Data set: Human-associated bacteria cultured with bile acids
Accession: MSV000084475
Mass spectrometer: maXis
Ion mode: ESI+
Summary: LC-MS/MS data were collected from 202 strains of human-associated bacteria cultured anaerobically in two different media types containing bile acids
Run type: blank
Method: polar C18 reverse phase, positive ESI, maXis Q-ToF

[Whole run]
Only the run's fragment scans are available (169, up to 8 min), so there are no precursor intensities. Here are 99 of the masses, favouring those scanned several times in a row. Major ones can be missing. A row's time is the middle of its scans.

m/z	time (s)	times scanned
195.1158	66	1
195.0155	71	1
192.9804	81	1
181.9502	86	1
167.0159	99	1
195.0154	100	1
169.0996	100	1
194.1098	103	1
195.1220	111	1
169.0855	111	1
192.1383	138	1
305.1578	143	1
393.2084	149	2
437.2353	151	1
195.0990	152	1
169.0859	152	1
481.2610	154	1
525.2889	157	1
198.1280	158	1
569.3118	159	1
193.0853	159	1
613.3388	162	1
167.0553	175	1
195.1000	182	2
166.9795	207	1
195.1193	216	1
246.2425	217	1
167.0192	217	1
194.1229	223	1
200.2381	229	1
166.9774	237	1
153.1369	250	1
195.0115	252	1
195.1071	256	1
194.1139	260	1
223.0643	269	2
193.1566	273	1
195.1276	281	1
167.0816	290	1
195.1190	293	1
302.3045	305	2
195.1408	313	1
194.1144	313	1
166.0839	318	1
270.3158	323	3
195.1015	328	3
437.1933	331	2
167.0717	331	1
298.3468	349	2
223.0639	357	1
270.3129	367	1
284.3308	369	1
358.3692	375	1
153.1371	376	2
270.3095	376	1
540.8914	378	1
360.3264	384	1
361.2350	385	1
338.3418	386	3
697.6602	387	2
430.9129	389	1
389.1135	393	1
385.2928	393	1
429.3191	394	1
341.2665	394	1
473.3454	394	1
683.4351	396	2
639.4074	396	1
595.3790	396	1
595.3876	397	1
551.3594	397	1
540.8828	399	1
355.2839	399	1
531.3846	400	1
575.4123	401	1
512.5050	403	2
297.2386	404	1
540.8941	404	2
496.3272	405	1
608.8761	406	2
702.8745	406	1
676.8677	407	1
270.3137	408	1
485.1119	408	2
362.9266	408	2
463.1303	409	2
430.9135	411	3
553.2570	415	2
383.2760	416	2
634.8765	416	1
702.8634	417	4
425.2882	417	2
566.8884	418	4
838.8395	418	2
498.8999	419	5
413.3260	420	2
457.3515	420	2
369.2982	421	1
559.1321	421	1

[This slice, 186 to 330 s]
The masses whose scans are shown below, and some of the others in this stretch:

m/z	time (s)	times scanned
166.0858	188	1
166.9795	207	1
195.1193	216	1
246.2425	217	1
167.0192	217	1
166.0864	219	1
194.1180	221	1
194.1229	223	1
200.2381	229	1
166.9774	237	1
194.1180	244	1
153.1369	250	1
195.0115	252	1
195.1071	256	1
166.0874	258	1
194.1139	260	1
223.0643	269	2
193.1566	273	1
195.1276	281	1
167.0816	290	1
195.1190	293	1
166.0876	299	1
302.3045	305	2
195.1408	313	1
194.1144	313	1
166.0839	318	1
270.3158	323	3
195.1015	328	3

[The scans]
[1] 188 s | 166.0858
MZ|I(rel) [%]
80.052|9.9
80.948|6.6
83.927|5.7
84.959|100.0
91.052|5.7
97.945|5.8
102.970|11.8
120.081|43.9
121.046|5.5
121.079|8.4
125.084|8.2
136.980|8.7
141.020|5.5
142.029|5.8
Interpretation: Losses from the precursor: CH2O2 to 120.081. Ion C9H12NO2+, likely [M+H]+ of C9H11NO2; structure open. Some main peaks are unassigned, so the spectrum may be mixed.

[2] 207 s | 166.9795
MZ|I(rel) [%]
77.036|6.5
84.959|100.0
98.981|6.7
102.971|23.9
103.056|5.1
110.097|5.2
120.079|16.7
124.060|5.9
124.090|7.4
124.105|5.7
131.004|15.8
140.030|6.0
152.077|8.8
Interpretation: Losses from the precursor: HCl to 131.004. No formula scored well. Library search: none.

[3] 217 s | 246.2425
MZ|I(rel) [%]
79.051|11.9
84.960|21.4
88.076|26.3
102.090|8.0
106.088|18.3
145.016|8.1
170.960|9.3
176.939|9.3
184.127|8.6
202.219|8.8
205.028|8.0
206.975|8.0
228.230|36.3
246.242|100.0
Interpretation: Tentative composition C14H32NO2+.

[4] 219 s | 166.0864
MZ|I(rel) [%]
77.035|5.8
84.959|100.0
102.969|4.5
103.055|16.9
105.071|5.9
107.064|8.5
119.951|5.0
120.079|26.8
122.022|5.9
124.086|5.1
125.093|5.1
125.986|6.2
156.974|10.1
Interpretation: Ion formula C9H12NO2+; adduct and structure open. This scan alone may not settle the call. Some main peaks are unassigned, so the spectrum may be mixed.

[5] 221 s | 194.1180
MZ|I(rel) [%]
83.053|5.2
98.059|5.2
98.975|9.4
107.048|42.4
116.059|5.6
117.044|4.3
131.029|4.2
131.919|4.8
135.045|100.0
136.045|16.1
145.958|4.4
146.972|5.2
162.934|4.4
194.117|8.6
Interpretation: Losses from the precursor: C3H9N to 135.045. Ion formula C11H16NO2+; adduct and structure open. This scan alone may not settle the call. Confidence 0.97.

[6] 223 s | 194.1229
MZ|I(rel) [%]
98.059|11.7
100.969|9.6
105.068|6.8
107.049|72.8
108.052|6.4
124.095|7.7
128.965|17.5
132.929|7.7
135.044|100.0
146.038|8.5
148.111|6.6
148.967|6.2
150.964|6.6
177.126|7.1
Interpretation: No formula scored well. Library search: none.

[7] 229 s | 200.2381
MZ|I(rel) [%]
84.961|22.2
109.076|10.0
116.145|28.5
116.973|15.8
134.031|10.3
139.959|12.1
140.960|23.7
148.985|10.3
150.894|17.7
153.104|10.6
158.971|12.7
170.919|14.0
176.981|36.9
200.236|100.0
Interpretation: Tentative composition C13H30N+. This scan alone may not settle the call. Some main peaks are unassigned, so the spectrum may be mixed.

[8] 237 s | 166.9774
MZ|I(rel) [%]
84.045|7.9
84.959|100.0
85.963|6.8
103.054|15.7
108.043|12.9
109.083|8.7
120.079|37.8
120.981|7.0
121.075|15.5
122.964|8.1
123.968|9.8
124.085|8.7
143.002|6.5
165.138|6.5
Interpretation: No formula scored well. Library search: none.

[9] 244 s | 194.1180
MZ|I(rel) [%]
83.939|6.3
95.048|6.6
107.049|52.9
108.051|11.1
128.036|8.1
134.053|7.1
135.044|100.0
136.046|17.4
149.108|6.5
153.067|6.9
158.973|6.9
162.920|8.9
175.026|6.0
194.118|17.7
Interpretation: Losses from the precursor: C3H9N to 135.044. Ion formula C11H16NO2+; adduct and structure open. This scan alone may not settle the call. Confidence 0.97.

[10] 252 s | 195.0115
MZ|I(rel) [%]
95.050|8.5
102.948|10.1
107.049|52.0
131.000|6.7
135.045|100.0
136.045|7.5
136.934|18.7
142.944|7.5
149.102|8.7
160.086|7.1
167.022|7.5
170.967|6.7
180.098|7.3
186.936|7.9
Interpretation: Ranked ion formulas (unconfirmed): C9H7O3S+ 0.14. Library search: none.

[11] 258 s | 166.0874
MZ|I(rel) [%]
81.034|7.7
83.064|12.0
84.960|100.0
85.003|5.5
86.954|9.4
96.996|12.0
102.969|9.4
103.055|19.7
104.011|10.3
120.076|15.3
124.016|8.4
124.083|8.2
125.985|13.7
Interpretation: Tentative composition C9H12NO2+. Some main peaks are unassigned, so the spectrum may be mixed.

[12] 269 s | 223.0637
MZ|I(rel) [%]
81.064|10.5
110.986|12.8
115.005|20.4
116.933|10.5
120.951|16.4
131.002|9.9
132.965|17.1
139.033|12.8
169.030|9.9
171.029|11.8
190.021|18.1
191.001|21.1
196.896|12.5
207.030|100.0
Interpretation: Tentative composition C9H19S3+. This scan alone may not settle the call. Some main peaks are unassigned, so the spectrum may be mixed.

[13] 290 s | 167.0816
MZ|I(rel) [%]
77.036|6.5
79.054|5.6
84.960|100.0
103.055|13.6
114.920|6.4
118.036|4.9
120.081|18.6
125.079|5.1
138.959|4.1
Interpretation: Low-mass fragments fit 120.081 C8H10N+, 79.054 C6H7+. Often a marker: 120.081 (phenylalanine immonium); isomers are possible. No formula scored well. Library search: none.

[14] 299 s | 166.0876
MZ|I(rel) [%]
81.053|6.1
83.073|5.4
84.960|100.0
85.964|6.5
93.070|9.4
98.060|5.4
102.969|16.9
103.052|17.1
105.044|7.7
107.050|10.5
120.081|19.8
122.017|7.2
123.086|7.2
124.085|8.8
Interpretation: Low-mass fragments fit 120.081 C8H10N+, 107.050 C7H7O+, 98.060 C5H8NO+, 93.070 C7H9+. Often a marker: 120.081 (phenylalanine immonium); isomers are possible. No formula scored well. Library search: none.

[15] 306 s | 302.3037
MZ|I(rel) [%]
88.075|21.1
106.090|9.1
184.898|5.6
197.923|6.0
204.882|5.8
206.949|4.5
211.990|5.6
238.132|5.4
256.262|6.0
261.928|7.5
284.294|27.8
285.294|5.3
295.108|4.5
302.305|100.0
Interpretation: Losses from the precursor: H2O to 284.294, C2H6O to 256.262. Ion formula C18H40NO2+; adduct and structure open. This scan alone may not settle the call.

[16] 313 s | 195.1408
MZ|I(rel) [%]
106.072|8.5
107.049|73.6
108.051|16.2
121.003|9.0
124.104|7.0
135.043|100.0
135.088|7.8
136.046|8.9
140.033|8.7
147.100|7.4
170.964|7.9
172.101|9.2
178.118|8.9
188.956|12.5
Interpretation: No formula scored well. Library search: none.

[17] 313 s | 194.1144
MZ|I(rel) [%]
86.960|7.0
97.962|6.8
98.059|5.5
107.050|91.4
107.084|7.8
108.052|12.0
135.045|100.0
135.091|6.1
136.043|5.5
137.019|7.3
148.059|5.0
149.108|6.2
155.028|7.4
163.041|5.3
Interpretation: Low-mass fragments fit 135.091 C8H11N2+. No formula scored well. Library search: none.

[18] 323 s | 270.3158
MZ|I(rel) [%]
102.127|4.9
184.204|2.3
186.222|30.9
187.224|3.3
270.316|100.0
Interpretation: Ion formula C18H40N+; adduct and structure open. This scan alone may not settle the call. Confidence 0.97.

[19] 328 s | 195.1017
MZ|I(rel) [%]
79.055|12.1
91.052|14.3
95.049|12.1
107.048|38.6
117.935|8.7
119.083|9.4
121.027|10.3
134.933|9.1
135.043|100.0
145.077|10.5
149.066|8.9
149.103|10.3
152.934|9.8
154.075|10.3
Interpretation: Ion C11H15O3+, likely [M+H]+ of C11H14O3; structure open. Confidence 0.88.

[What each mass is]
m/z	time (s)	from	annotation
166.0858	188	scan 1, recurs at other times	probably C9H11NO2 [M+H]+ (the spectrum may be mixed) (perhaps background, or a peak's tail)
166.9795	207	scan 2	unknown
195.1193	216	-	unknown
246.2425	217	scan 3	tentatively C14H32NO2+
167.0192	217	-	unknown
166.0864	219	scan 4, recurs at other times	probably C9H12NO2+ (the spectrum may be mixed) (perhaps background, or a peak's tail)
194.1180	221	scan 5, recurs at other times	probably C11H16NO2+ (perhaps background, or a peak's tail)
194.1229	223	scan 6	unknown
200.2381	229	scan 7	tentatively C13H30N+ (the spectrum may be mixed)
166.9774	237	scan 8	unknown
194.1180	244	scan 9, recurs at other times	probably C11H16NO2+ (perhaps background, or a peak's tail)
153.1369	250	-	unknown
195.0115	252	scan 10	unknown
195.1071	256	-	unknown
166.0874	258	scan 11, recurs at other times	tentatively C9H12NO2+ (the spectrum may be mixed) (perhaps background, or a peak's tail)
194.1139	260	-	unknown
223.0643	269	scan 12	tentatively C9H19S3+ (the spectrum may be mixed)
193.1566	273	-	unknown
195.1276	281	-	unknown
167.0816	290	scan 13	unknown
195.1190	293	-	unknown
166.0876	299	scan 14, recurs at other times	unknown (perhaps background, or a peak's tail)
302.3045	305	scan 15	probably C18H40NO2+
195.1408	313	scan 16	unknown
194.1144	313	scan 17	unknown
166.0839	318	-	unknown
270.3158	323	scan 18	probably C18H40N+
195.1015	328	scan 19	probably C11H14O3 [M+H]+